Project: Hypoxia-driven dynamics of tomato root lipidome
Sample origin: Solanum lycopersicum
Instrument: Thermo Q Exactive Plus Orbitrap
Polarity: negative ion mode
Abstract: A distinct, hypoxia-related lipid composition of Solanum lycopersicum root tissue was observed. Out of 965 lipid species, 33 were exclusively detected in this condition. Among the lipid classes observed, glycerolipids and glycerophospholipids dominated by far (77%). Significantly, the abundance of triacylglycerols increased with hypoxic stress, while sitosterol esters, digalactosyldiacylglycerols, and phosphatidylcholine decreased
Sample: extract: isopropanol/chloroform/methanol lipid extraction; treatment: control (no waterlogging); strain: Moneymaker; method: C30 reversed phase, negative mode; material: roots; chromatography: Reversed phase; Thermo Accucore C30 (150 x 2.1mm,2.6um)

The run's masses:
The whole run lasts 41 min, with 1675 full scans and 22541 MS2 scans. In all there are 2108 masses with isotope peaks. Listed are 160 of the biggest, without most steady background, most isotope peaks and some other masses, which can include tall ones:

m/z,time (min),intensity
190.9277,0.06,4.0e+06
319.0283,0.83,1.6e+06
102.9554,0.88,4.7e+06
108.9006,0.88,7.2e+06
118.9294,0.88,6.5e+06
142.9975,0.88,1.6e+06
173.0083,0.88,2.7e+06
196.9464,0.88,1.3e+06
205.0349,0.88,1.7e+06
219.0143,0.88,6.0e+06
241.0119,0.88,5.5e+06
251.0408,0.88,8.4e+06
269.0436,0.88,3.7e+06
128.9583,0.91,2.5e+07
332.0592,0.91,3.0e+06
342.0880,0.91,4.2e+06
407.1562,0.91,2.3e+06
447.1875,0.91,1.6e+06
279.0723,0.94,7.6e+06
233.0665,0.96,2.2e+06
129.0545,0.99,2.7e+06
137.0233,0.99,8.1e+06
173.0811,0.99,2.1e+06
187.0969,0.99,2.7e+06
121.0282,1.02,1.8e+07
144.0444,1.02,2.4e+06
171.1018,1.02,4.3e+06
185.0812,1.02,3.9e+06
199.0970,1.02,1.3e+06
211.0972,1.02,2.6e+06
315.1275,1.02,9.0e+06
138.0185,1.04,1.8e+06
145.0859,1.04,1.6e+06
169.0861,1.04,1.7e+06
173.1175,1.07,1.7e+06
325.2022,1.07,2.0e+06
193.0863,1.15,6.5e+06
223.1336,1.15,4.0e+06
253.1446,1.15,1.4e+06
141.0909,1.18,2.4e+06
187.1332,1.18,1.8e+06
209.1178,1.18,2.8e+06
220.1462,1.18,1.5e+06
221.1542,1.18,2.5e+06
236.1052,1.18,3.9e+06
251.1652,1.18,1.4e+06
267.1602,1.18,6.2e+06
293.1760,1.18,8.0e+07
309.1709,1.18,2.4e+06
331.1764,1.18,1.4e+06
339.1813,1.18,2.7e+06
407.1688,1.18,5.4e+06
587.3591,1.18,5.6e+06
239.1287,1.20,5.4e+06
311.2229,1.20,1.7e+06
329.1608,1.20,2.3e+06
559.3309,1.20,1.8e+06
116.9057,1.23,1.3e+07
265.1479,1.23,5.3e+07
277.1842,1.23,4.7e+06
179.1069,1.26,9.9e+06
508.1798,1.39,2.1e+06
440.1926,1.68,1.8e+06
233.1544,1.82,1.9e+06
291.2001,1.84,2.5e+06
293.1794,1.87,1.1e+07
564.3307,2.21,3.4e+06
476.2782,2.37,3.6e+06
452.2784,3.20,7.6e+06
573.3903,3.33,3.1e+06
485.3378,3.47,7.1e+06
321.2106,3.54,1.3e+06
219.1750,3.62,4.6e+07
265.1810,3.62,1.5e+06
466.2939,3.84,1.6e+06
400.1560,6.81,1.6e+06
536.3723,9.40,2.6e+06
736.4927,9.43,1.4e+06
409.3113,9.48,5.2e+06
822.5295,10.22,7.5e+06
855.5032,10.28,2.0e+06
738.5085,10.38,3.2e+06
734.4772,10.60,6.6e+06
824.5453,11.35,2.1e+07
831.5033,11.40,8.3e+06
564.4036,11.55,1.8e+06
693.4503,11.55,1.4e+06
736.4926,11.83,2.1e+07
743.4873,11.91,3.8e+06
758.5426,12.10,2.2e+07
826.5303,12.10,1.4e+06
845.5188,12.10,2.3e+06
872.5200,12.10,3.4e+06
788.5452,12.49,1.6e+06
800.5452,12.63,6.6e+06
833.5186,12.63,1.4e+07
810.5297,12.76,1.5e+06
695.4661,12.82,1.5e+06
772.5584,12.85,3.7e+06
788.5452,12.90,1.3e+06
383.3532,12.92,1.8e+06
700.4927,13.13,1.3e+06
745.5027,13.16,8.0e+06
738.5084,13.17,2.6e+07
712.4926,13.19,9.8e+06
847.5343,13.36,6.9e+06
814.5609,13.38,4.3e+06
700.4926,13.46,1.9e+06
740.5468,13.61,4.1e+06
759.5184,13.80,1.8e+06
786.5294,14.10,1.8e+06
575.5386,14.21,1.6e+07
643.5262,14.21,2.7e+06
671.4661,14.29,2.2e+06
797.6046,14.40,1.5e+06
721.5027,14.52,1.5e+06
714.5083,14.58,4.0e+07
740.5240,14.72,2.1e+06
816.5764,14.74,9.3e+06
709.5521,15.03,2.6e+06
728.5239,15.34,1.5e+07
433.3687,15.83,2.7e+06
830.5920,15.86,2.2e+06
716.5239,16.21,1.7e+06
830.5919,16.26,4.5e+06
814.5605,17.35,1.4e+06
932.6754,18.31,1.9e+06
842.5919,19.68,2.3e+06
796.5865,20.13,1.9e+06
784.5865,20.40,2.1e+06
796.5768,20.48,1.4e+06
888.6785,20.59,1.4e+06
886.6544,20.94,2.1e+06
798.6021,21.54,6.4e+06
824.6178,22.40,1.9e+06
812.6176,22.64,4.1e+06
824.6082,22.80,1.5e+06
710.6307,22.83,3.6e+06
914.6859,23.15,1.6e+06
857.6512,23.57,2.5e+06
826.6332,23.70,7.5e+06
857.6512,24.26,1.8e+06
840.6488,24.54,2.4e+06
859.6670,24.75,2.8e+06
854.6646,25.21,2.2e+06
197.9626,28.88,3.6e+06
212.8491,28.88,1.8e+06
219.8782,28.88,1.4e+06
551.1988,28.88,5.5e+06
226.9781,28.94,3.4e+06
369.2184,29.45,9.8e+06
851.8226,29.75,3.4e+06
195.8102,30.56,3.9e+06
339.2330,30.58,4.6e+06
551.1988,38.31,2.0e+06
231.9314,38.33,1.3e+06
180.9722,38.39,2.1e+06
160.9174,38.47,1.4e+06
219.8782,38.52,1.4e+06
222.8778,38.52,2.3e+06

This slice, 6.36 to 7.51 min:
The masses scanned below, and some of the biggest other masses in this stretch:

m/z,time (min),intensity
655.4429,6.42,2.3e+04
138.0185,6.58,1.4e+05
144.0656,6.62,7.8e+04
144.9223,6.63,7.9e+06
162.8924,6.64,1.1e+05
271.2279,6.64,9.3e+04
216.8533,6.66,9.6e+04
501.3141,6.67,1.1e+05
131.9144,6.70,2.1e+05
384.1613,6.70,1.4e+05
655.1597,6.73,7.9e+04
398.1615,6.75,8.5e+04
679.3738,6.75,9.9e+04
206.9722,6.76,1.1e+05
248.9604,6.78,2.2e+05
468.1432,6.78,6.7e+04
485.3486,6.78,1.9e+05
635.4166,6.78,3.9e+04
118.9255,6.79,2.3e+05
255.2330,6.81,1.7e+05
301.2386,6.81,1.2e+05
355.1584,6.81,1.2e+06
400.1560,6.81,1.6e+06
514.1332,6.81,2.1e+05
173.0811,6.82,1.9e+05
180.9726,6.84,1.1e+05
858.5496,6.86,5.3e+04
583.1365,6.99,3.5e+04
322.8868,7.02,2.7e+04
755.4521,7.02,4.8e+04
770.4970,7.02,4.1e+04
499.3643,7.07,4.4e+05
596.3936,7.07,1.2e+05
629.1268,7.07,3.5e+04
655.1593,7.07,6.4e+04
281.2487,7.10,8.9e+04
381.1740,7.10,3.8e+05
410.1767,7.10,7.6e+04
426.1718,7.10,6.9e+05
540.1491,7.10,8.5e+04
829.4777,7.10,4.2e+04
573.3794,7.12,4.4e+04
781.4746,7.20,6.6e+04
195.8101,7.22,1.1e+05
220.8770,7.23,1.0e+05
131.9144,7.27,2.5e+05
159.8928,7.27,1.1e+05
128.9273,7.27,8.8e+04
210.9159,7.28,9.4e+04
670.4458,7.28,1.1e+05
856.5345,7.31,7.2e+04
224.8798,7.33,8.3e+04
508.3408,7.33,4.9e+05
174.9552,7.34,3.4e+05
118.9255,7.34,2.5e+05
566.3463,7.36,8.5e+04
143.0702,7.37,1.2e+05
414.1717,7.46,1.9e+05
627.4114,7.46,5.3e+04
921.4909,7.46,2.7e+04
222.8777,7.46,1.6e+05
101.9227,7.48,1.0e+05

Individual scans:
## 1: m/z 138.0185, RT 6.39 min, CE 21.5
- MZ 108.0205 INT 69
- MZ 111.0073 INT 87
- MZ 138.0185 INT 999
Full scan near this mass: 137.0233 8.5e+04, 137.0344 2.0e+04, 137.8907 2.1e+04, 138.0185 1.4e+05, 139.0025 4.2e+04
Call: Likely inorganic or metal-containing ion. This scan alone may not settle the call.

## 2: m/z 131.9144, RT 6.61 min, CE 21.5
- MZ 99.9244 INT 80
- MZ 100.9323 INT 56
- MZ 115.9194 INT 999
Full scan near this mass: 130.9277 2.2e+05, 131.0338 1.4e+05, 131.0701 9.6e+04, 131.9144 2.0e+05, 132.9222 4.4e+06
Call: Likely inorganic or metal-containing ion. This scan alone may not settle the call.

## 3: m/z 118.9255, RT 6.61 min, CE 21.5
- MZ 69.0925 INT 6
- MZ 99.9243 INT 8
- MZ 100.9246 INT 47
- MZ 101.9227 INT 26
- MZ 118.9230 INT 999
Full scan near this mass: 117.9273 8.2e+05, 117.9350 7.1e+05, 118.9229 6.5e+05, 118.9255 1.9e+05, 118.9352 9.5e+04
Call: Likely inorganic or metal-containing ion.

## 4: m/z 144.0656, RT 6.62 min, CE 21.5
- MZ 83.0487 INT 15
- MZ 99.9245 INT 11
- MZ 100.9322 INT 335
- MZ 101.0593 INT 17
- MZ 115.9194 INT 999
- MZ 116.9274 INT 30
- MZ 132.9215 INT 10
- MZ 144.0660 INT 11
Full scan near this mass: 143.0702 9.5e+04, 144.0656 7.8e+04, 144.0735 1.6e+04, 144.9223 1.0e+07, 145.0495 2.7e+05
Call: Likely inorganic or metal-containing ion.

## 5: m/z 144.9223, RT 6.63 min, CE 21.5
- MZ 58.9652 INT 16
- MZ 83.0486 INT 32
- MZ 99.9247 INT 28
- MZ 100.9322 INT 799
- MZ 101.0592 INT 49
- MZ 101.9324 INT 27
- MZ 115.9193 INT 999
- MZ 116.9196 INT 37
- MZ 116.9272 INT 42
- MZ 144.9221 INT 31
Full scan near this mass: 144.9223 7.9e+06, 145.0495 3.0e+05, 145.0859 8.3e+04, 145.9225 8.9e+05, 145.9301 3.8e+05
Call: Likely inorganic or metal-containing ion.

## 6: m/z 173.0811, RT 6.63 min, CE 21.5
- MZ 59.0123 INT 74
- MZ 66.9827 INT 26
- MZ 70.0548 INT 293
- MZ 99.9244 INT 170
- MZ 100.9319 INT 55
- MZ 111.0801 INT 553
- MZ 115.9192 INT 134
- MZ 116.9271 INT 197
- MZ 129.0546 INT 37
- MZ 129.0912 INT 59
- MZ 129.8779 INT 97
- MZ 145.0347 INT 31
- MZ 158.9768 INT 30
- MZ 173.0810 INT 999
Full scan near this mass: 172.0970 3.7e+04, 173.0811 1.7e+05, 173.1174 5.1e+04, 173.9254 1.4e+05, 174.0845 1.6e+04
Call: Likely inorganic or metal-containing ion. This scan alone may not settle the call.

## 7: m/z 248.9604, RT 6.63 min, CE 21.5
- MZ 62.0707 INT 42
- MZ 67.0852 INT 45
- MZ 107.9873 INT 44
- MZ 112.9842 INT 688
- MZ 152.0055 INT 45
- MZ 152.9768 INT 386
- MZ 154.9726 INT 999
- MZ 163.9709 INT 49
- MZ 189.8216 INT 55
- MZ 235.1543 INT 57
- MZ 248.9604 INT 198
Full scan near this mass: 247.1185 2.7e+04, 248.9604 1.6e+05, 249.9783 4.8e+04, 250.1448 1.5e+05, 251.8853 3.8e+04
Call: Likely inorganic or metal-containing ion.

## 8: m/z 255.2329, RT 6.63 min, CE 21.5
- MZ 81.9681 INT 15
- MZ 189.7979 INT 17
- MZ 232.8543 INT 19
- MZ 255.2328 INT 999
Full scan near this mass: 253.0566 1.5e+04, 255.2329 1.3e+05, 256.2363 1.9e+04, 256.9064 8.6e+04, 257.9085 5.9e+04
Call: Best ion formula, uncertain: C16H31O2-.

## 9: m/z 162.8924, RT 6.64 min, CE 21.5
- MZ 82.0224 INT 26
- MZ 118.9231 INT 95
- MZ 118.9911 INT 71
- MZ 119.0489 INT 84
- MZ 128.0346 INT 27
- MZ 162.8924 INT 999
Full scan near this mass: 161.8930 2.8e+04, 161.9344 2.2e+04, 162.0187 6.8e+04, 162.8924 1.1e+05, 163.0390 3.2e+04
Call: Likely inorganic or metal-containing ion. This scan alone may not settle the call.

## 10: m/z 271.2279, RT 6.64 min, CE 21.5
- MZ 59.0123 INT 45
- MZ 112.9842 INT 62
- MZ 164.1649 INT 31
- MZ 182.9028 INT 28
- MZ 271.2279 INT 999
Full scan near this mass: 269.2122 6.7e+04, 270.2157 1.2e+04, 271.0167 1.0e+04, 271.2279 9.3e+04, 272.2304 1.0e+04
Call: Best ion formula, uncertain: C16H31O3-.

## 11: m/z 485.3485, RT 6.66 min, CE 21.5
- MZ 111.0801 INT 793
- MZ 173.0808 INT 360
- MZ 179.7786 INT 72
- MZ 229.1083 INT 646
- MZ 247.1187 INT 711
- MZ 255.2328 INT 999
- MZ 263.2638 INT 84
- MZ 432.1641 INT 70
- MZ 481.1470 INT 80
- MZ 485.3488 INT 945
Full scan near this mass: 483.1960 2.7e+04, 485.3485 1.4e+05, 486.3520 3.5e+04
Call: The ion is C27H49O7-. Likely class: Glycerolipids.
Peak formulas, by exact mass: 229.1083 C11H17O5-; 247.1187 C11H19O6-; 255.2328 C16H31O2-; 485.3488 C27H49O7- (precursor)

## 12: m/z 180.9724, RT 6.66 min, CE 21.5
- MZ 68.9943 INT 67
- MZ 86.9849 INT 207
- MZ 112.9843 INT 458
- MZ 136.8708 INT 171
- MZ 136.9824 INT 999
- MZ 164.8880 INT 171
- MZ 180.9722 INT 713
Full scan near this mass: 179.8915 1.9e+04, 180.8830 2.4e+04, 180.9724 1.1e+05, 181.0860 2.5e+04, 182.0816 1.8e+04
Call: Likely inorganic or metal-containing ion.

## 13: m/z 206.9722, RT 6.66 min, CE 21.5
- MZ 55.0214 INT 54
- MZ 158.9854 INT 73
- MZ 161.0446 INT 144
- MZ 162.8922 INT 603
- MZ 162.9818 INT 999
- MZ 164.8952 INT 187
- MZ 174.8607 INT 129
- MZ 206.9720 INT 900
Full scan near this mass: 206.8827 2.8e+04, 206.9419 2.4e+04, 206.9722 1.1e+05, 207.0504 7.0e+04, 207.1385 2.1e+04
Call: Likely inorganic or metal-containing ion. The spectrum may be mixed.

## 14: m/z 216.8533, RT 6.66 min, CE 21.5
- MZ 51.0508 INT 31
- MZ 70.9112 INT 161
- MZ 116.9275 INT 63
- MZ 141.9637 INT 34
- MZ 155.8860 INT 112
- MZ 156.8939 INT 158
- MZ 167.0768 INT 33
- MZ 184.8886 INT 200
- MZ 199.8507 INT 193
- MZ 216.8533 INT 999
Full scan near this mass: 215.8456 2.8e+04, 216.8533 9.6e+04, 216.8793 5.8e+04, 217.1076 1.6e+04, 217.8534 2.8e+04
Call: Likely inorganic or metal-containing ion.

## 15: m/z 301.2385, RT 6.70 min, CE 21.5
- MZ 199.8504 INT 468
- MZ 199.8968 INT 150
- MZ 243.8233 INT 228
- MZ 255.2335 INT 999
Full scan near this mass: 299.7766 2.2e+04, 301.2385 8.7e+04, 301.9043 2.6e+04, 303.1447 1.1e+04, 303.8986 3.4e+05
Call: The ion is C17H33O4-. Likely class: Fatty Acyls.
Peak formulas, by exact mass: 255.2335 C16H31O2- (CH2O2 lost)

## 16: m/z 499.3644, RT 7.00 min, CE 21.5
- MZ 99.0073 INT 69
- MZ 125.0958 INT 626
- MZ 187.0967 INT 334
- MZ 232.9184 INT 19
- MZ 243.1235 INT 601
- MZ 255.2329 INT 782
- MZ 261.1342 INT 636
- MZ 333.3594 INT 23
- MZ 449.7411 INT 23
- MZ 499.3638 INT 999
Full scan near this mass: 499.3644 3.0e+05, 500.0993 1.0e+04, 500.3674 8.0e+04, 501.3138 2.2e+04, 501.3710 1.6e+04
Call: The ion is C28H51O7-. Likely class: Glycerolipids.
Peak formulas, by exact mass: 187.0967 C9H15O4-; 243.1235 C12H19O5-; 255.2329 C16H31O2-; 261.1342 C12H21O6-; 499.3638 C28H51O7- (precursor)

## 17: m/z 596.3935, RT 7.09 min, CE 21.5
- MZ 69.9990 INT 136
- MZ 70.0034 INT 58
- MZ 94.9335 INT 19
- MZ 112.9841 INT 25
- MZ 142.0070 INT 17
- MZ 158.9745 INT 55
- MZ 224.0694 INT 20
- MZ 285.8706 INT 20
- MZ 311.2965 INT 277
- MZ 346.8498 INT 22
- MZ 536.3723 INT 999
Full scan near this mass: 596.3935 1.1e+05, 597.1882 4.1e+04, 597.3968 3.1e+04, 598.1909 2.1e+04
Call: Level 3: LPC 20:0 | C28H58NO7P | [M+HCOO]-.
Peak formulas, by exact mass: 536.3723 C27H55NO7P- (C2H4O2 lost)

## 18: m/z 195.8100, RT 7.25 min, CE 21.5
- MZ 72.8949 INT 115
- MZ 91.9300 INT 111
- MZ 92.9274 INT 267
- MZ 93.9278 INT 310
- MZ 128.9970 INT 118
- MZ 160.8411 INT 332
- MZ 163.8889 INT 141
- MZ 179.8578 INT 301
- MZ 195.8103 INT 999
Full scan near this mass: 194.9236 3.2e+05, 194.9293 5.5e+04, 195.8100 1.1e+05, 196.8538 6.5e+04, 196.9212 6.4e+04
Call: Likely inorganic or metal-containing ion.

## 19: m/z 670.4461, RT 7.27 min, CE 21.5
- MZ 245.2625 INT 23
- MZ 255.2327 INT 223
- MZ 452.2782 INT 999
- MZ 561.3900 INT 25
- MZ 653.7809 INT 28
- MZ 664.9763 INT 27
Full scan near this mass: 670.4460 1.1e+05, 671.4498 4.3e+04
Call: Best ion formula, uncertain: C36H65NO8P-.
Peak formulas, by exact mass: 255.2327 C16H31O2-; 452.2782 C21H43NO7P-

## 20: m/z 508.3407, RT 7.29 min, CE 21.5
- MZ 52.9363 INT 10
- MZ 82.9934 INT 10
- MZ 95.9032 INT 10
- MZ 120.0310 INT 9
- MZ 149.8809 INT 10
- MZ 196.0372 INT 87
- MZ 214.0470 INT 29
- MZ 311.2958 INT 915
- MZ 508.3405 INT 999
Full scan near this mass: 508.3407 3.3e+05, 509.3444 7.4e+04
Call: lysophosphatidylethanolamine; LPE 20:0; C25H52NO7P; [M-H]-.
Peak formulas, by exact mass: 196.0372 C5H11NO5P-; 311.2958 C20H39O2- (C5H12NO5P lost); 508.3405 C25H51NO7P- (precursor)

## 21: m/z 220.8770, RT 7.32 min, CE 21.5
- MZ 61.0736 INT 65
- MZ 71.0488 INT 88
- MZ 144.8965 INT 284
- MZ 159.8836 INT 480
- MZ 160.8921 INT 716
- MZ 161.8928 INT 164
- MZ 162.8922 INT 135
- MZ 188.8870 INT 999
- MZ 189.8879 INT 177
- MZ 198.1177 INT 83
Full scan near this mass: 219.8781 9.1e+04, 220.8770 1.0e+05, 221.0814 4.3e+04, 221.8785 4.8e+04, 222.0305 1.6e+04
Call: Likely inorganic or metal-containing ion.

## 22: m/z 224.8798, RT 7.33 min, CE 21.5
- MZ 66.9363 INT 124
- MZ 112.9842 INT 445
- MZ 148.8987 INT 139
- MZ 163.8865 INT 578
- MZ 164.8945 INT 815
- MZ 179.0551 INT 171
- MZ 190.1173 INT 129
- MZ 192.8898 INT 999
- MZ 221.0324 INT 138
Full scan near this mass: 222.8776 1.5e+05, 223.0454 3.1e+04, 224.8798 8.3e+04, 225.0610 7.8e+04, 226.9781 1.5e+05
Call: Likely inorganic or metal-containing ion.

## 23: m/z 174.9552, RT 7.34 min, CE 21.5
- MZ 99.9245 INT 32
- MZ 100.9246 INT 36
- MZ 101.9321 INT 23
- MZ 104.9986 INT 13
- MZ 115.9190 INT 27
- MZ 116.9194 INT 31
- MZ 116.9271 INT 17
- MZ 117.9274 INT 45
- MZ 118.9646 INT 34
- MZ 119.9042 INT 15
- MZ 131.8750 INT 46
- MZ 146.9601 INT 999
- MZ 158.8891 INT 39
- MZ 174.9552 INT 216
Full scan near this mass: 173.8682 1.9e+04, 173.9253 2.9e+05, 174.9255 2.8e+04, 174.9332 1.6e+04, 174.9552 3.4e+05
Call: Likely inorganic or metal-containing ion.

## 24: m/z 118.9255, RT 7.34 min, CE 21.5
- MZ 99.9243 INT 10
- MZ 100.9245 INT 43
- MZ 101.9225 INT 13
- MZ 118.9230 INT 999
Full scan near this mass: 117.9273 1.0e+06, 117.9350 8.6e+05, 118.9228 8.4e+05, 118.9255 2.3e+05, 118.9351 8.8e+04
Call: Likely inorganic or metal-containing ion.

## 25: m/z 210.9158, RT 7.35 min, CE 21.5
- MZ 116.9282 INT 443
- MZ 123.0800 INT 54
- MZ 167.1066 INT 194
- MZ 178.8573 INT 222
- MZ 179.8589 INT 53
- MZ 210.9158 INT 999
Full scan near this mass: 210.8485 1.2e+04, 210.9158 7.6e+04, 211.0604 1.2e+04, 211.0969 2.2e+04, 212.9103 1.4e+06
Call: Likely inorganic or metal-containing ion.

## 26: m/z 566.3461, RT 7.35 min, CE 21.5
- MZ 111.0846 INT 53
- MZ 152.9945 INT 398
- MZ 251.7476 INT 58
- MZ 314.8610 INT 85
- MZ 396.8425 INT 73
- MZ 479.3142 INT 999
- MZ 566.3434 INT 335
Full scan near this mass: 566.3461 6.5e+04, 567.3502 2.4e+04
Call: C27H53NO9P-; most likely C27H54NO9P as [M-H]-. No structure assigned. Likely class: Glycerophospholipids.
Peak formulas, by exact mass: 479.3142 C24H48O7P- (C3H5NO2 lost); 566.3434 C27H53NO9P- (precursor)

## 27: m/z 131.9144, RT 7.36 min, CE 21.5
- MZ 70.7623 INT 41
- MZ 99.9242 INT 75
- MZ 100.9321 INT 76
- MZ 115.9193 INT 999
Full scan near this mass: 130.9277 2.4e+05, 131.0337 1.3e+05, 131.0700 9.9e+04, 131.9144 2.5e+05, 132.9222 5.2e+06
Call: Likely inorganic or metal-containing ion. This scan alone may not settle the call.

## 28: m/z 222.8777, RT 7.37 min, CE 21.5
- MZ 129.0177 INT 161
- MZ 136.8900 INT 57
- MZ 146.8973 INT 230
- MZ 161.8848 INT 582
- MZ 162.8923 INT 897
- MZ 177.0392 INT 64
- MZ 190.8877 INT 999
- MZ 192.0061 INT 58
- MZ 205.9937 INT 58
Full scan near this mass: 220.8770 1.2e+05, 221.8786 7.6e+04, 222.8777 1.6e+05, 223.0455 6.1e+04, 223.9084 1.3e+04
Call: Likely inorganic or metal-containing ion.

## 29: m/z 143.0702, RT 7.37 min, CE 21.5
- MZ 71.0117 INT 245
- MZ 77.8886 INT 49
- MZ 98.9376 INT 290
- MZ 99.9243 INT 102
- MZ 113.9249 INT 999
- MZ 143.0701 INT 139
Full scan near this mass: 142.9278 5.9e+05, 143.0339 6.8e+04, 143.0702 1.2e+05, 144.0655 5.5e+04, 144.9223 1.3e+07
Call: Likely inorganic or metal-containing ion. This scan alone may not settle the call. The spectrum may be mixed.

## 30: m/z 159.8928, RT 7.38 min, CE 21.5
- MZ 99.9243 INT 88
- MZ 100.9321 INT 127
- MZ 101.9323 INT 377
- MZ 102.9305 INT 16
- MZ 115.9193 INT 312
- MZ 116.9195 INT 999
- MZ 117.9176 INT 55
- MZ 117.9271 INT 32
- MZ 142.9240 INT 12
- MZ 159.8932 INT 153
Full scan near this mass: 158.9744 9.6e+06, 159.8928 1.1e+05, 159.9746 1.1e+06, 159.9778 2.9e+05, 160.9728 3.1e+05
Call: Likely inorganic or metal-containing ion. The spectrum may be mixed.

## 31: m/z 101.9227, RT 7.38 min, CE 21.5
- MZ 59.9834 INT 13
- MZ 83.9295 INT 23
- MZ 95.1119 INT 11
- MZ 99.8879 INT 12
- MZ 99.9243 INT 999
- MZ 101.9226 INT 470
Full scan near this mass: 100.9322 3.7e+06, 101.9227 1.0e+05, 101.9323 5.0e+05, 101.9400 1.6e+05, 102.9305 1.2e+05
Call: Likely inorganic or metal-containing ion. This scan alone may not settle the call. The spectrum may be mixed.

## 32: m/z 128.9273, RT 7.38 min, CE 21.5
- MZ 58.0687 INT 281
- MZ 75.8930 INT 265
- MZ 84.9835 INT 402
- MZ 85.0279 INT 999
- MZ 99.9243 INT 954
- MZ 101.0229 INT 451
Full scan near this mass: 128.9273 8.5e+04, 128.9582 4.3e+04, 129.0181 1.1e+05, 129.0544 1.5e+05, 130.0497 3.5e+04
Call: Likely inorganic or metal-containing ion. This scan alone may not settle the call. The spectrum may be mixed.

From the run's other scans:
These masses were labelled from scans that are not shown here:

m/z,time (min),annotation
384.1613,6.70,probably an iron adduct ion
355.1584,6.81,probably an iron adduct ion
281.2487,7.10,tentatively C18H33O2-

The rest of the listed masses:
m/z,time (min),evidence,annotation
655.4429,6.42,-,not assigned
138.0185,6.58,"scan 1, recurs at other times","probably an inorganic or metal-containing ion (perhaps background, or a peak's tail)"
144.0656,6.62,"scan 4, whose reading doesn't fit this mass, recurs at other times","not assigned (perhaps background, or a peak's tail)"
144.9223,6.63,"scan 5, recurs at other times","probably an inorganic or metal-containing ion (perhaps background, or a peak's tail)"
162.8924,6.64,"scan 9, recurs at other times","probably an inorganic or metal-containing ion (perhaps background, or a peak's tail)"
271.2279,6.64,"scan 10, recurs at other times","tentatively C16H31O3- (perhaps background, or a peak's tail)"
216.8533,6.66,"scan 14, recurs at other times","probably an inorganic or metal-containing ion (perhaps background, or a peak's tail)"
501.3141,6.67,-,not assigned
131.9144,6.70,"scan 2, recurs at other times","probably an inorganic or metal-containing ion (perhaps background, or a peak's tail)"
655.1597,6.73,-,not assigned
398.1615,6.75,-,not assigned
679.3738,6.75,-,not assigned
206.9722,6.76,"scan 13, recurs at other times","probably an inorganic or metal-containing ion (perhaps background, or a peak's tail)"
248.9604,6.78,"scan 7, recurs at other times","probably an inorganic or metal-containing ion (perhaps background, or a peak's tail)"
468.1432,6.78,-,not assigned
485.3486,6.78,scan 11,C27H49O7-
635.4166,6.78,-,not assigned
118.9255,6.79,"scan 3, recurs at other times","probably an inorganic or metal-containing ion (perhaps background, or a peak's tail)"
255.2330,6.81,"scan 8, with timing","C16H31O2-, probably an in-source fragment of the molecule that gives 485.3486 (C27H49O7-)"
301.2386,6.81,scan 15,C17H33O4-
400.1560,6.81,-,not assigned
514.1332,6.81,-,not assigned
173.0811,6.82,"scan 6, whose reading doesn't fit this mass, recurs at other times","not assigned (perhaps background, or a peak's tail)"
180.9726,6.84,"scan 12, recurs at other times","probably an inorganic or metal-containing ion (perhaps background, or a peak's tail)"
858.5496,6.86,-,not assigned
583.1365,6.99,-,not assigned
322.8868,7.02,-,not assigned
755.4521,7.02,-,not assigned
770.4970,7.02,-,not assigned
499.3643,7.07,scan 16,C28H51O7-
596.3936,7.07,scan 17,"LPC 20:0, C28H58NO7P [M+HCOO]-"
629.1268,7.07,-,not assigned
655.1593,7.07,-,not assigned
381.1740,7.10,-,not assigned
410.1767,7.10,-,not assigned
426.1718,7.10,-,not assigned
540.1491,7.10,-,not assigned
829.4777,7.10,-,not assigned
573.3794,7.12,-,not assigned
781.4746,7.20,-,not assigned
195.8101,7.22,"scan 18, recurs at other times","probably an inorganic or metal-containing ion (perhaps background, or a peak's tail)"
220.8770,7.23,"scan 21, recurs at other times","probably an inorganic or metal-containing ion (perhaps background, or a peak's tail)"
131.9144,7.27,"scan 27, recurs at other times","probably an inorganic or metal-containing ion (perhaps background, or a peak's tail)"
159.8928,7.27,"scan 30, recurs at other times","probably an inorganic or metal-containing ion (perhaps background, or a peak's tail)"
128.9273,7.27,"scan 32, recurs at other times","probably an inorganic or metal-containing ion (perhaps background, or a peak's tail)"
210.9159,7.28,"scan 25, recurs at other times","probably an inorganic or metal-containing ion (perhaps background, or a peak's tail)"
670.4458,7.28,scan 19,tentatively C36H65NO8P-
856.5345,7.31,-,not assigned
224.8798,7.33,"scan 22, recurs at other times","probably an inorganic or metal-containing ion (perhaps background, or a peak's tail)"
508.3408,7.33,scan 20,"LPE 20:0, C25H52NO7P [M-H]-"
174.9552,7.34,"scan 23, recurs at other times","probably an inorganic or metal-containing ion (perhaps background, or a peak's tail)"
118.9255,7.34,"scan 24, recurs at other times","probably an inorganic or metal-containing ion (perhaps background, or a peak's tail)"
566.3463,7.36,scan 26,probably C27H54NO9P [M-H]-
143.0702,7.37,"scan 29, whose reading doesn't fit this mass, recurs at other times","not assigned (perhaps background, or a peak's tail)"
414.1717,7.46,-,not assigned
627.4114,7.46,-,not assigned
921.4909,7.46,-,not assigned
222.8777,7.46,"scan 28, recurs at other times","probably an inorganic or metal-containing ion (perhaps background, or a peak's tail)"
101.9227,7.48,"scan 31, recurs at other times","probably an inorganic or metal-containing ion (perhaps background, or a peak's tail)"